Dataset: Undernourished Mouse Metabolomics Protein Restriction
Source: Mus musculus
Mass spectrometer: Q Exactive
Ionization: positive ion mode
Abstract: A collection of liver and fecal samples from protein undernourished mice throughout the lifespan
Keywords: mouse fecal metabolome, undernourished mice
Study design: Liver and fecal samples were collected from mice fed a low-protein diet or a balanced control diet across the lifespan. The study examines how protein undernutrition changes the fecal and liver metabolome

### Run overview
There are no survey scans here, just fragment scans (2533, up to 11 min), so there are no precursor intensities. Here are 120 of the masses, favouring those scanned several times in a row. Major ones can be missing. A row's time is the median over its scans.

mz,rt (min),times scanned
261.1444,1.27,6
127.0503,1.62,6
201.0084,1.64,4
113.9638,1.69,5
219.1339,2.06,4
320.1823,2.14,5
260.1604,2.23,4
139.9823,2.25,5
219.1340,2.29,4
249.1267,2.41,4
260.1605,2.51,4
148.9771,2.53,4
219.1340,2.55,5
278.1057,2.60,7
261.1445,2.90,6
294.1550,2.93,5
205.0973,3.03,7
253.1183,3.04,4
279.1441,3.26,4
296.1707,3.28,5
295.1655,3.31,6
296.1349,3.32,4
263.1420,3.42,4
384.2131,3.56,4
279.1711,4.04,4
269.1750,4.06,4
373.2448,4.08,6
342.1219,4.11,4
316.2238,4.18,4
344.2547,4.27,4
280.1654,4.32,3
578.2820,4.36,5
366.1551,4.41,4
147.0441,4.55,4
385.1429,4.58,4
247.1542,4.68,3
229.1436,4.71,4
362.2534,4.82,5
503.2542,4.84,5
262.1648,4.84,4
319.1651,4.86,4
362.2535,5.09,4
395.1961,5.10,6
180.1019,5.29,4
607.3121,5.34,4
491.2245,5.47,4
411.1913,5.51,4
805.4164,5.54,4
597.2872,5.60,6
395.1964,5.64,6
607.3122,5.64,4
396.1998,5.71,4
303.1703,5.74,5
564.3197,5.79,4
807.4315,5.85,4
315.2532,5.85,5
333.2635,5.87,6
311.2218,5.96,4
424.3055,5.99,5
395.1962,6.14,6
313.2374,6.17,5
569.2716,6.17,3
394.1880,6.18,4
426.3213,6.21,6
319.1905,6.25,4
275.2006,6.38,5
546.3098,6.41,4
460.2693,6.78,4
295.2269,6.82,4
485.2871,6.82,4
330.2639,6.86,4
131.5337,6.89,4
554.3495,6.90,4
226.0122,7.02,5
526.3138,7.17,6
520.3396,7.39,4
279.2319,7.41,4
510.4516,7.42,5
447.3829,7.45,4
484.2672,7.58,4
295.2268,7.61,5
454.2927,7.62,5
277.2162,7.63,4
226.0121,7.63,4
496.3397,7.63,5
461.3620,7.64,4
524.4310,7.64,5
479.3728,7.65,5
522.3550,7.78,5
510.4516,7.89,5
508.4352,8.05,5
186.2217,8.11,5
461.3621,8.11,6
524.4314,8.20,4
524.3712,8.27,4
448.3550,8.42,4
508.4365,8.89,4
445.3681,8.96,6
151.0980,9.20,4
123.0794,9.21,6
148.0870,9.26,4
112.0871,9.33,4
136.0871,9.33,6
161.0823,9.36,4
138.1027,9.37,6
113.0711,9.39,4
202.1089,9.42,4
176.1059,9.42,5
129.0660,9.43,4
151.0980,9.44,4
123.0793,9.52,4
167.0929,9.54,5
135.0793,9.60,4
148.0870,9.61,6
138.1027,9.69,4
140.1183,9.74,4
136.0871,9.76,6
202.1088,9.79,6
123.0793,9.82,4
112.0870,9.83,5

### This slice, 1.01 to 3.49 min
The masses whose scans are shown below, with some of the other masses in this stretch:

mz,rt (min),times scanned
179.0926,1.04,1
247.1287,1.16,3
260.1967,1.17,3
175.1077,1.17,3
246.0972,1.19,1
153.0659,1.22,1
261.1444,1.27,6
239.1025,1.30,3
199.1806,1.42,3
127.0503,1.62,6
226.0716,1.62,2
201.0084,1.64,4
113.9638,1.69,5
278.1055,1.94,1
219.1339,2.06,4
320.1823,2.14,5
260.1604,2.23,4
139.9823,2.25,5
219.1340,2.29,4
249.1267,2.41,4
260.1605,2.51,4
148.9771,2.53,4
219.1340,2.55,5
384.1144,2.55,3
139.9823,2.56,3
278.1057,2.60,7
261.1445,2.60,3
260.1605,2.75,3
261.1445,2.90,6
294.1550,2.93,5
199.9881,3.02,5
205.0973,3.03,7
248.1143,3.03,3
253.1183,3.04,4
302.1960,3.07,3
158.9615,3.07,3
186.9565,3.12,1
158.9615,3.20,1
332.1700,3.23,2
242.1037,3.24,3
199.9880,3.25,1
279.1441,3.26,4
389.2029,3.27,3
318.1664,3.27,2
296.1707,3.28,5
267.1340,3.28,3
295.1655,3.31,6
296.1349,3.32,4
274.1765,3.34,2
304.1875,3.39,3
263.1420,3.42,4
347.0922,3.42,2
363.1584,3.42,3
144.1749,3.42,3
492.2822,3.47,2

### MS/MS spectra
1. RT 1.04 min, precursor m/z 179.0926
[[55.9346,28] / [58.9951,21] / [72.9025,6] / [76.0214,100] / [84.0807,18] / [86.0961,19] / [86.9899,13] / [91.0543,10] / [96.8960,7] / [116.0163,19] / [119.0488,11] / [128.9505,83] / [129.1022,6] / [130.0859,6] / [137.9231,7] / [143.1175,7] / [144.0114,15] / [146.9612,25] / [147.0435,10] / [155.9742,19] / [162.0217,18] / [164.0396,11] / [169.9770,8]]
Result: The ion is C8H11N4O+. This ion alone may not settle the call. Some main peaks are unassigned, so the spectrum may be mixed.

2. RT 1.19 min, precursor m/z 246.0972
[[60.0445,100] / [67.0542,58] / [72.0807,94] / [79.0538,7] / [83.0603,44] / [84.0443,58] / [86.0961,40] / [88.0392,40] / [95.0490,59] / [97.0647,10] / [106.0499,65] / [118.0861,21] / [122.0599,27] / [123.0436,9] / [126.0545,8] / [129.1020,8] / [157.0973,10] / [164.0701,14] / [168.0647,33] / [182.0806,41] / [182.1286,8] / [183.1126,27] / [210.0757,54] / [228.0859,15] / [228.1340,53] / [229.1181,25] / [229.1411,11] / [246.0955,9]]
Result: C10H16NO6+; most likely C10H15NO6 as [M+H]+. No structure assigned. Estimated probability 0.91.
Ranked candidates for C10H15NO6 [M+H]+:
- O=C(O)CCCC=CC(=O)NC(CO)C(=O)O (in silico), p=14%
- not listed, p=86%
Annotated peaks:
- 60.0445 = C2H6NO+
- 67.0542 = C5H7+
- 72.0807 = C4H10N+
- 79.0538 = C6H7+
- 84.0443 = C4H6NO+
- 86.0961 = C5H12N+
- 88.0392 = C3H6NO2+
- 95.0490 = C6H7O+
- 97.0647 = C6H9O+
- 106.0499 = C3H8NO3+
- 118.0861 = C5H12NO2+
- 122.0599 = C7H8NO+
- 123.0436 = C7H7O2+
- 126.0545 = C6H8NO2+
- 164.0701 = C9H10NO2+
- 168.0647 = C8H10NO3+ (C2H6O3 lost)
- 182.0806 = C9H12NO3+ (CH2O2 + H2O lost)
- 210.0757 = C10H12NO4+ (2 H2O lost)
- 228.0859 = C10H14NO5+ (H2O lost)
- 246.0955 = C10H16NO6+ (precursor)

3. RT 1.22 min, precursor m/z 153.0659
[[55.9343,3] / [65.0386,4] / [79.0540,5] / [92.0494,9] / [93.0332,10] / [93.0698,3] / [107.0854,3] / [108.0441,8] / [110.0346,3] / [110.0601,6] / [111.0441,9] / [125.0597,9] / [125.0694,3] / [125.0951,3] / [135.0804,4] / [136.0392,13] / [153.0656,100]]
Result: C7H9N2O2+; most likely C7H8N2O2 as [M+H]+. No structure assigned. Estimated probability 0.97.
Annotated peaks:
- 65.0386 = C5H5+ (C2H4N2O2 lost)
- 79.0540 = C6H7+ (CH2N2O2 lost)
- 92.0494 = C6H6N+ (CH3NO2 lost)
- 93.0332 = C6H5O+ (CH4N2O lost)
- 108.0441 = C6H6NO+ (CH3NO lost)
- 110.0601 = C6H8NO+ (HNCO lost)
- 111.0441 = C6H7O2+ (CH2N2 lost)
- 136.0392 = C7H6NO2+ (NH3 lost)
- 153.0656 = C7H9N2O2+ (precursor)

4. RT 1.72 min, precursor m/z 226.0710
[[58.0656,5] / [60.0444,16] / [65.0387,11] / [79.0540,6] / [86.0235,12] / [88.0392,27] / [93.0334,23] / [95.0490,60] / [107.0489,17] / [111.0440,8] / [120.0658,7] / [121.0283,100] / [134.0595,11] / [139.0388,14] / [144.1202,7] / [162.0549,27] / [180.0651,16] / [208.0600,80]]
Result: The ion is C10H12NO5+. Estimated probability 0.98.
Annotated peaks:
- 58.0656 = C3H8N+
- 60.0444 = C2H6NO+
- 65.0387 = C5H5+
- 79.0540 = C6H7+
- 86.0235 = C3H4NO2+
- 88.0392 = C3H6NO2+
- 93.0334 = C6H5O+
- 95.0490 = C6H7O+
- 107.0489 = C7H7O+
- 111.0440 = C6H7O2+
- 121.0283 = C7H5O2+
- 134.0595 = C8H8NO+ (C2H4O4 lost)
- 139.0388 = C7H7O3+ (C3H5NO2 lost)
- 162.0549 = C9H8NO2+ (CH2O2 + H2O lost)
- 180.0651 = C9H10NO3+ (CH2O2 lost)
- 208.0600 = C10H10NO4+ (H2O lost)

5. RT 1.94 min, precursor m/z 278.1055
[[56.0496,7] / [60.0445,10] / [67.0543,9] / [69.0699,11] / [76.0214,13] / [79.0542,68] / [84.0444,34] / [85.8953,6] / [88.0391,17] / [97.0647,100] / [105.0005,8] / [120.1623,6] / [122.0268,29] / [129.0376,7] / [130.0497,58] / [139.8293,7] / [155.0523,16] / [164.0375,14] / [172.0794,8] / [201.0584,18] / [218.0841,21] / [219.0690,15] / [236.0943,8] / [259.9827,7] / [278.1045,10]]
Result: C11H20NO5S+; most likely C11H19NO5S as [M+H]+. No structure assigned. Estimated probability 0.97. Likely class: Carboxylic acids and derivatives.
Annotated peaks:
- 56.0496 = C3H6N+
- 60.0445 = C2H6NO+
- 67.0543 = C5H7+
- 69.0699 = C5H9+
- 76.0214 = C2H6NS+
- 79.0542 = C6H7+
- 84.0444 = C4H6NO+
- 88.0391 = C3H6NO2+
- 97.0647 = C6H9O+
- 105.0005 = C3H5O2S+
- 122.0268 = C3H8NO2S+
- 129.0376 = C6H9OS+
- 130.0497 = C5H8NO3+
- 155.0523 = C8H11OS+
- 164.0375 = C5H10NO3S+
- 172.0794 = C8H14NOS+
- 201.0584 = C9H13O3S+ (C2H7NO2 lost)
- 218.0841 = C9H16NO3S+ (C2H4O2 lost)
- 219.0690 = C9H15O4S+ (C2H5NO lost)
- 236.0943 = C9H18NO4S+ (C2H2O lost)
- 278.1045 = C11H20NO5S+ (precursor)

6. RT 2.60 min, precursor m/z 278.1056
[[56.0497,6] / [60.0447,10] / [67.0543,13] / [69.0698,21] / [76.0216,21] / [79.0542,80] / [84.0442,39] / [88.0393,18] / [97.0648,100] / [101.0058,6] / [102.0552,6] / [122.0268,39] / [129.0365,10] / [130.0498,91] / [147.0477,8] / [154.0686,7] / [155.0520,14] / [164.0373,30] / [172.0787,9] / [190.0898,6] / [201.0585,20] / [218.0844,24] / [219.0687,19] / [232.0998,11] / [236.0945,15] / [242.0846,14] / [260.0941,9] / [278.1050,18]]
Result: C11H20NO5S+; most likely C11H19NO5S as [M+H]+. No structure assigned. Estimated probability 0.99. Likely class: Carboxylic acids and derivatives.
Annotated peaks:
- 56.0497 = C3H6N+
- 60.0447 = C2H6NO+
- 67.0543 = C5H7+
- 69.0698 = C5H9+
- 76.0216 = C2H6NS+
- 79.0542 = C6H7+
- 84.0442 = C4H6NO+
- 88.0393 = C3H6NO2+
- 97.0648 = C6H9O+
- 101.0058 = C4H5OS+
- 102.0552 = C4H8NO2+
- 122.0268 = C3H8NO2S+
- 129.0365 = C6H9OS+
- 130.0498 = C5H8NO3+
- 147.0477 = C6H11O2S+
- 154.0686 = C8H12NS+
- 155.0520 = C8H11OS+
- 164.0373 = C5H10NO3S+
- 172.0787 = C8H14NOS+
- 190.0898 = C8H16NO2S+ (C3H4O3 lost)
- 201.0585 = C9H13O3S+ (C2H7NO2 lost)
- 218.0844 = C9H16NO3S+ (C2H4O2 lost)
- 219.0687 = C9H15O4S+ (C2H5NO lost)
- 232.0998 = C10H18NO3S+ (CH2O2 lost)
- 236.0945 = C9H18NO4S+ (C2H2O lost)
- 242.0846 = C11H16NO3S+ (2 H2O lost)
- 260.0941 = C11H18NO4S+ (H2O lost)
- 278.1050 = C11H20NO5S+ (precursor)

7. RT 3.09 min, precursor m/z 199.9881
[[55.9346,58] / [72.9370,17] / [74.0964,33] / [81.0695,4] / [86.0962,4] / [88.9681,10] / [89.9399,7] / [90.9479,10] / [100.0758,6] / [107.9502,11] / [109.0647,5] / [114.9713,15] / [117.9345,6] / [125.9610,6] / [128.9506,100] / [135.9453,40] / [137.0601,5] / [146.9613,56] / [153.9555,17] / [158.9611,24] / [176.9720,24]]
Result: Likely inorganic or metal-containing ion. Estimated probability 0.80.

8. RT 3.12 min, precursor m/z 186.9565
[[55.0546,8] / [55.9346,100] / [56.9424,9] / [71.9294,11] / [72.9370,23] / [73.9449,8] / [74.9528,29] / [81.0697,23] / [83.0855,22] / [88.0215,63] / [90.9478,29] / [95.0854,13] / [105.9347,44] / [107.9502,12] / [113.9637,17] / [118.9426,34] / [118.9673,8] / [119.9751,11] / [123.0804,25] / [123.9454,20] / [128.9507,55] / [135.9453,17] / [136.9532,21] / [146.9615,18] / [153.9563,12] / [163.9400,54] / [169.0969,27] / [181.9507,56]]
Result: Likely inorganic or metal-containing ion. Estimated probability 0.80.

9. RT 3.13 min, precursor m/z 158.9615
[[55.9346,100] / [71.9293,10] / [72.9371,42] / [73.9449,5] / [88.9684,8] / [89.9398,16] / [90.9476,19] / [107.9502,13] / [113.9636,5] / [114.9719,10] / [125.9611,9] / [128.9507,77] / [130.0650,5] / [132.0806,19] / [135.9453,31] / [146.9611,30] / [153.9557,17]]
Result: Likely salt cluster ion. Estimated probability 0.80.

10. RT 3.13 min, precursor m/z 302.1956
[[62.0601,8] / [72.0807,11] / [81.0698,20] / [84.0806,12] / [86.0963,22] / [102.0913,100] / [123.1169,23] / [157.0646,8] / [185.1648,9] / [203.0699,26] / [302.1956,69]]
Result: The ion is C15H28NO5+. Estimated probability 0.94.
Ranked candidates for C15H27NO5 [M+H]+:
- CC1(C)CC(OC(=O)CCC(=O)O)CC(C)(C)N1CCO, p=14%
- not listed, p=86%
Annotated peaks:
- 62.0601 = C2H8NO+
- 72.0807 = C4H10N+
- 81.0698 = C6H9+
- 84.0806 = C5H10N+
- 86.0963 = C5H12N+
- 102.0913 = C5H12NO+
- 123.1169 = C9H15+
- 157.0646 = C11H9O+
- 302.1956 = C15H28NO5+ (precursor)

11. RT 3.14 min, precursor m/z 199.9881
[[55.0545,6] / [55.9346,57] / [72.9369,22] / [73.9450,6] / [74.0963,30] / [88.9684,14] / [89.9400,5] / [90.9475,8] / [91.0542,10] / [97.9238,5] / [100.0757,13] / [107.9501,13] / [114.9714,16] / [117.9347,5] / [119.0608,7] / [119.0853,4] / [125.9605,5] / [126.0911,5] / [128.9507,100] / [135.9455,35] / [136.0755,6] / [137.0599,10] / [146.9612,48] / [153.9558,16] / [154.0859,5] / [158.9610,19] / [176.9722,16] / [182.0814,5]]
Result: Likely inorganic or metal-containing ion. Estimated probability 0.80.

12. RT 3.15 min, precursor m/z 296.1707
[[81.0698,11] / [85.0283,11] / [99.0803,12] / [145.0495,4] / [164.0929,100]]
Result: C12H26NO7+; most likely C12H22O7 as [M+NH4]+. No structure assigned.

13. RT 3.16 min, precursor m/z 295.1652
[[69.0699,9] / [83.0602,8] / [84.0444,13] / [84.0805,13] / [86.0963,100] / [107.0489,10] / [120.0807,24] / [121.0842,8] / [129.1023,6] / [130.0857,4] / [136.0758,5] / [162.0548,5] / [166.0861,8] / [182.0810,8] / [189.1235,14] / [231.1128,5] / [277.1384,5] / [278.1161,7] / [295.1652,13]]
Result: [M+H]+ of C15H22N2O4; a weak lead is H-Leu-Tyr-OH, CC(C)CC(N)C(=O)NC(Cc1ccc(O)cc1)C(=O)O or something close to it. Estimated probability 0.53. Likely class: Carboxylic acids and derivatives.
Annotated peaks:
- 69.0699 = C5H9+
- 83.0602 = C4H7N2+
- 84.0444 = C4H6NO+
- 84.0805 = C5H10N+
- 86.0963 = C5H12N+
- 107.0489 = C7H7O+
- 120.0807 = C8H10N+
- 129.1023 = C6H13N2O+
- 130.0857 = C6H12NO2+
- 136.0758 = C8H10NO+
- 162.0548 = C9H8NO2+
- 166.0861 = C9H12NO2+
- 182.0810 = C9H12NO3+
- 189.1235 = C8H17N2O3+
- 231.1128 = C13H15N2O2+
- 295.1652 = C15H23N2O4+ (precursor)

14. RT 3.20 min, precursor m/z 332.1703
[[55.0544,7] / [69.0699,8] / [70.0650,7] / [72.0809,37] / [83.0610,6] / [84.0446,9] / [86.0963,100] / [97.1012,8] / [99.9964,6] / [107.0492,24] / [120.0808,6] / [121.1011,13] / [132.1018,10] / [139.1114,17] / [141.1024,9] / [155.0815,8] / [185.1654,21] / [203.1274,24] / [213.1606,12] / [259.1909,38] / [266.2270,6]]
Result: Ion formula probably C15H26NO7+. Estimated probability 0.57.
Annotated peaks:
- 55.0544 = C4H7+
- 69.0699 = C5H9+
- 70.0650 = C4H8N+
- 72.0809 = C4H10N+
- 84.0446 = C4H6NO+
- 86.0963 = C5H12N+
- 97.1012 = C7H13+
- 107.0492 = C7H7O+
- 120.0808 = C8H10N+
- 121.1011 = C9H13+
- 132.1018 = C6H14NO2+
- 139.1114 = C9H15O+
- 203.1274 = C10H19O4+

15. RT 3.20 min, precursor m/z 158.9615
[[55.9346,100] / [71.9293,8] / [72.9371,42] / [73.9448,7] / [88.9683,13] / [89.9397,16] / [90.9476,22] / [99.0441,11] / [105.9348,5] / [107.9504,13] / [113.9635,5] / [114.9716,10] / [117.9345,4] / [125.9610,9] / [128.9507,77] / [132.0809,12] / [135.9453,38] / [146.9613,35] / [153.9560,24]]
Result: Likely salt cluster ion. Estimated probability 0.80.

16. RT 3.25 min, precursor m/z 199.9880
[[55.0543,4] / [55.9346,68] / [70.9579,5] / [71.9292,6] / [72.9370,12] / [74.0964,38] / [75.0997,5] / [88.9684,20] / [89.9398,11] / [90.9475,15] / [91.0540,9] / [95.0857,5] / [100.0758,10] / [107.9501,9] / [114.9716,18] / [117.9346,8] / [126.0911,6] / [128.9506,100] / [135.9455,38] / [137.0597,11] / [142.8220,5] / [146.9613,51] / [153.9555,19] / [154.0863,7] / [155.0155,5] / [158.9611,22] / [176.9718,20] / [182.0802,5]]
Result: Likely inorganic or metal-containing ion. Estimated probability 0.80.

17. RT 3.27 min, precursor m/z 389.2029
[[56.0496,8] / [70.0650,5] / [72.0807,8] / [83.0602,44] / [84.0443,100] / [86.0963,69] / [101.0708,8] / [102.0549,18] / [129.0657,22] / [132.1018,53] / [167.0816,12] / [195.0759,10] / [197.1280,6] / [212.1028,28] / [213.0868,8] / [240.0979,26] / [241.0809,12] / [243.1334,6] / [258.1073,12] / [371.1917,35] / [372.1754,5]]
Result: [M+H]+ of C16H28N4O7; a weak lead is Gln-Glu-Leu, CC(C)CC(NC(=O)C(CCC(=O)O)NC(=O)C(N)CCC(N)=O)C(=O)O or something close to it. Estimated probability 0.50.
Ranked candidates for C16H28N4O7 [M+H]+:
- Gln-Glu-Leu, CC(C)CC(NC(=O)C(CCC(=O)O)NC(=O)C(N)CCC(N)=O)C(=O)O, p=34%
- Gln-Glu-Ile, CCC(C)C(NC(=O)C(CCC(=O)O)NC(=O)C(N)CCC(N)=O)C(=O)O, p=9%
- Glu-Gln-Leu, CC(C)CC(NC(=O)C(CCC(N)=O)NC(=O)C(N)CCC(=O)O)C(=O)O, p=8%
- not listed, p=49%
Annotated peaks:
- 56.0496 = C3H6N+
- 70.0650 = C4H8N+
- 72.0807 = C4H10N+
- 83.0602 = C4H7N2+
- 84.0443 = C4H6NO+
- 86.0963 = C5H12N+
- 101.0708 = C4H9N2O+
- 102.0549 = C4H8NO2+
- 129.0657 = C5H9N2O2+
- 132.1018 = C6H14NO2+
- 167.0816 = C8H11N2O2+
- 195.0759 = C9H11N2O3+
- 197.1280 = C10H17N2O2+
- 212.1028 = C9H14N3O3+
- 213.0868 = C9H13N2O4+
- 240.0979 = C10H14N3O4+
- 241.0809 = C10H13N2O5+
- 243.1334 = C11H19N2O4+
- 258.1073 = C10H16N3O5+
- 371.1917 = C16H27N4O6+ (H2O lost)
- 372.1754 = C16H26N3O7+ (NH3 lost)

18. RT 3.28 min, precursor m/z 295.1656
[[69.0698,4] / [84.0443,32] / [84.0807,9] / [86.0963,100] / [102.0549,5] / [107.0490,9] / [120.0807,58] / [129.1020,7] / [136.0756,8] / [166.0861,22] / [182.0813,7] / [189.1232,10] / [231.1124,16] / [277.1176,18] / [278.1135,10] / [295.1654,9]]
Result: [M+H]+ of C15H22N2O4; a weak lead is H-Leu-Tyr-OH, CC(C)CC(N)C(=O)NC(Cc1ccc(O)cc1)C(=O)O or something close to it. Estimated probability 0.54. Likely class: Carboxylic acids and derivatives.
Annotated peaks:
- 69.0698 = C5H9+
- 84.0443 = C4H6NO+
- 84.0807 = C5H10N+
- 86.0963 = C5H12N+
- 102.0549 = C4H8NO2+
- 107.0490 = C7H7O+
- 120.0807 = C8H10N+
- 129.1020 = C6H13N2O+
- 136.0756 = C8H10NO+
- 166.0861 = C9H12NO2+
- 182.0813 = C9H12NO3+
- 189.1232 = C8H17N2O3+
- 231.1124 = C13H15N2O2+
- 295.1654 = C15H23N2O4+ (precursor)

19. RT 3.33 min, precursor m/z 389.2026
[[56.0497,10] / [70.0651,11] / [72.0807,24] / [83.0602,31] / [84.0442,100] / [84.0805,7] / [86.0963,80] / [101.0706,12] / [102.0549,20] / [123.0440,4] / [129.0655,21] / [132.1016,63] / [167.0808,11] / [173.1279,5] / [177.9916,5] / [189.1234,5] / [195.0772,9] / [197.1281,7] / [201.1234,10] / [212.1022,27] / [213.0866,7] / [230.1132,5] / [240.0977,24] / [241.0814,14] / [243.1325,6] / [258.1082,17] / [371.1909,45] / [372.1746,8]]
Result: [M+H]+ of C16H28N4O7; a weak lead is Gln-Glu-Leu, CC(C)CC(NC(=O)C(CCC(=O)O)NC(=O)C(N)CCC(N)=O)C(=O)O or something close to it. Estimated probability 0.50. Likely class: Carboxylic acids and derivatives.
Ranked candidates for C16H28N4O7 [M+H]+:
- Gln-Glu-Leu, CC(C)CC(NC(=O)C(CCC(=O)O)NC(=O)C(N)CCC(N)=O)C(=O)O, p=34%
- Gln-Glu-Ile, CCC(C)C(NC(=O)C(CCC(=O)O)NC(=O)C(N)CCC(N)=O)C(=O)O, p=9%
- Glu-Gln-Leu, CC(C)CC(NC(=O)C(CCC(N)=O)NC(=O)C(N)CCC(=O)O)C(=O)O, p=8%
- not listed, p=49%
Annotated peaks:
- 56.0497 = C3H6N+
- 70.0651 = C4H8N+
- 72.0807 = C4H10N+
- 83.0602 = C4H7N2+
- 84.0442 = C4H6NO+
- 84.0805 = C5H10N+
- 86.0963 = C5H12N+
- 101.0706 = C4H9N2O+
- 102.0549 = C4H8NO2+
- 123.0440 = C7H7O2+
- 129.0655 = C5H9N2O2+
- 132.1016 = C6H14NO2+
- 167.0808 = C8H11N2O2+
- 173.1279 = C8H17N2O2+
- 189.1234 = C8H17N2O3+
- 195.0772 = C9H11N2O3+
- 197.1281 = C10H17N2O2+
- 201.1234 = C9H17N2O3+
- 212.1022 = C9H14N3O3+
- 213.0866 = C9H13N2O4+
- 230.1132 = C9H16N3O4+
- 240.0977 = C10H14N3O4+
- 241.0814 = C10H13N2O5+
- 258.1082 = C10H16N3O5+
- 371.1909 = C16H27N4O6+ (H2O lost)

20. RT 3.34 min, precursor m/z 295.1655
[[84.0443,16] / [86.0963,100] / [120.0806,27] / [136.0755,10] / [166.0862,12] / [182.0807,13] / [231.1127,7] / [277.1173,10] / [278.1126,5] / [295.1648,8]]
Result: [M+H]+ of C15H22N2O4; a weak lead is H-Leu-Tyr-OH, CC(C)CC(N)C(=O)NC(Cc1ccc(O)cc1)C(=O)O or something close to it. Estimated probability 0.55. Likely class: Carboxylic acids and derivatives.
Annotated peaks:
- 84.0443 = C4H6NO+
- 86.0963 = C5H12N+
- 120.0806 = C8H10N+
- 136.0755 = C8H10NO+
- 166.0862 = C9H12NO2+
- 182.0807 = C9H12NO3+
- 231.1127 = C13H15N2O2+
- 295.1648 = C15H23N2O4+ (precursor)

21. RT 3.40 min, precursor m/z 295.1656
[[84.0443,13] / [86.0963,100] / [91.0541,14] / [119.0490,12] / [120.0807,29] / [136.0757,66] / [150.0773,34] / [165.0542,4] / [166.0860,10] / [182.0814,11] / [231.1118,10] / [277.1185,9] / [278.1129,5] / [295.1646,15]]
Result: C15H23N2O4+; most likely C15H22N2O4 as [M+H]+. No structure assigned. Estimated probability 0.97. Likely class: Carboxylic acids and derivatives.
Ranked candidates for C15H22N2O4 [M+H]+:
- H-Leu-Tyr-OH, CC(C)CC(N)C(=O)NC(Cc1ccc(O)cc1)C(=O)O, p=19%
- Ile-Tyr, CCC(C)C(N)C(=O)NC(Cc1ccc(O)cc1)C(=O)O, p=6%
- not listed, p=75%
Annotated peaks:
- 84.0443 = C4H6NO+
- 86.0963 = C5H12N+
- 91.0541 = C7H7+
- 119.0490 = C8H7O+
- 120.0807 = C8H10N+
- 136.0757 = C8H10NO+
- 165.0542 = C9H9O3+
- 166.0860 = C9H12NO2+
- 182.0814 = C9H12NO3+
- 231.1118 = C13H15N2O2+
- 295.1646 = C15H23N2O4+ (precursor)

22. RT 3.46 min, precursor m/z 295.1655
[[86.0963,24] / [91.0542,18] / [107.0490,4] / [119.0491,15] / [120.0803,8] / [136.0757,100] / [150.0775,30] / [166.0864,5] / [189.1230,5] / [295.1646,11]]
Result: C15H23N2O4+; most likely C15H22N2O4 as [M+H]+. No structure assigned. Estimated probability 0.98. Likely class: Carboxylic acids and derivatives.
Ranked candidates for C15H22N2O4 [M+H]+:
- H-Tyr-Ile-OH, CCC(C)C(NC(=O)C(N)Cc1ccc(O)cc1)C(=O)O, p=23%
- H-Tyr-Leu-OH, CC(C)CC(NC(=O)C(N)Cc1ccc(O)cc1)C(=O)O, p=12%
- not listed, p=65%
Annotated peaks:
- 86.0963 = C5H12N+
- 91.0542 = C7H7+
- 107.0490 = C7H7O+
- 119.0491 = C8H7O+
- 120.0803 = C8H10N+
- 136.0757 = C8H10NO+
- 166.0864 = C9H12NO2+
- 189.1230 = C8H17N2O3+
- 295.1646 = C15H23N2O4+ (precursor)

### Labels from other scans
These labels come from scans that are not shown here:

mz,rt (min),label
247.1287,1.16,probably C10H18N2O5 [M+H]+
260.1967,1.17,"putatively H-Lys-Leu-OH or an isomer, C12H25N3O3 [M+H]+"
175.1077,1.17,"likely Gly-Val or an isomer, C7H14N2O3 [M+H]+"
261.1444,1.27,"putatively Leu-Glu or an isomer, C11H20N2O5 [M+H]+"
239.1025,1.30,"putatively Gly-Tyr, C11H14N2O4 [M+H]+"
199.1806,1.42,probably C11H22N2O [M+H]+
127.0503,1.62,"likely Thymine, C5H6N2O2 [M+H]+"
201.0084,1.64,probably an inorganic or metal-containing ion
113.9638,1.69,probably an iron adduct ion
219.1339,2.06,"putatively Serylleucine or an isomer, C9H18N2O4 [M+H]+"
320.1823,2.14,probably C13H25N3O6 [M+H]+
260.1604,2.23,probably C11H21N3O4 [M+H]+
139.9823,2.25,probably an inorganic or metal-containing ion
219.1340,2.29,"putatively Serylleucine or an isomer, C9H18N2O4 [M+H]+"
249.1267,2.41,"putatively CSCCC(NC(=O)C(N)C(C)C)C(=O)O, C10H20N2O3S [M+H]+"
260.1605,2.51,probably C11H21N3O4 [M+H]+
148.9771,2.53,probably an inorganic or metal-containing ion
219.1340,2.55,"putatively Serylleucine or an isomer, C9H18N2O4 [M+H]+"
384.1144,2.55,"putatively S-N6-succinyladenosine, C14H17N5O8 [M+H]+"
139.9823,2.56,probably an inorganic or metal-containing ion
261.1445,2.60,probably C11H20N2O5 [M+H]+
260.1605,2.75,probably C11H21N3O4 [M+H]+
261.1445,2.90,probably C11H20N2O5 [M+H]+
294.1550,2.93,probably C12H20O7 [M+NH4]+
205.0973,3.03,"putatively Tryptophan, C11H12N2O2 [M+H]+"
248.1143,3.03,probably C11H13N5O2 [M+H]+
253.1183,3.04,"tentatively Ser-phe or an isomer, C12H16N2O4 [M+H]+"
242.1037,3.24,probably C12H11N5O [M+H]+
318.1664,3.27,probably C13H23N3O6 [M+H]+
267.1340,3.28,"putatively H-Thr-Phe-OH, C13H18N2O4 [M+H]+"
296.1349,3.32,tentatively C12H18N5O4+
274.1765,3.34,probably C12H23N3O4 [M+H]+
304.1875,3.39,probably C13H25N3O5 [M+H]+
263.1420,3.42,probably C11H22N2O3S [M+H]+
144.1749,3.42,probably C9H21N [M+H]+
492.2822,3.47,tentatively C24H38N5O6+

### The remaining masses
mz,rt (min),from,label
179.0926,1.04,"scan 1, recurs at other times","probably C8H11N4O+ (the spectrum may be mixed) (perhaps background, or a peak's tail)"
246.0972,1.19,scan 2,probably C10H15NO6 [M+H]+
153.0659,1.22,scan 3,probably C7H8N2O2 [M+H]+
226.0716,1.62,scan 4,C10H12NO5+
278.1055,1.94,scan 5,probably C11H19NO5S [M+H]+
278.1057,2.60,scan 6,probably C11H19NO5S [M+H]+
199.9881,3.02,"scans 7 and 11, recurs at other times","probably an inorganic or metal-containing ion (perhaps background, or a peak's tail)"
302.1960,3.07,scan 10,C15H28NO5+
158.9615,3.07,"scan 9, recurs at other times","probably a salt cluster ion (perhaps background, or a peak's tail)"
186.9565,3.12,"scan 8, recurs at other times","probably an inorganic or metal-containing ion (perhaps background, or a peak's tail)"
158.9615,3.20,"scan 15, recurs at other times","probably a salt cluster ion (perhaps background, or a peak's tail)"
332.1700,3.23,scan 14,tentatively C15H26NO7+
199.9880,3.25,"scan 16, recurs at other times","probably an inorganic or metal-containing ion (perhaps background, or a peak's tail)"
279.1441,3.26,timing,probably [M+H]+ of the molecule that gives 296.1707 (C12H22O7)
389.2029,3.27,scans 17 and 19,"tentatively Gln-Glu-Leu or an isomer, C16H28N4O7 [M+H]+"
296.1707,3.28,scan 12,probably C12H22O7 [M+NH4]+
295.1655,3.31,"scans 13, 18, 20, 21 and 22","tentatively H-Leu-Tyr-OH or an isomer, C15H22N2O4 [M+H]+"
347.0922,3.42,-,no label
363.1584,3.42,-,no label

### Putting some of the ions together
- At 3.28 min, 2 masses probably come from one molecule, C12H22O7: 296.1707 [M+NH4]+ and 279.1441 [M+H]+.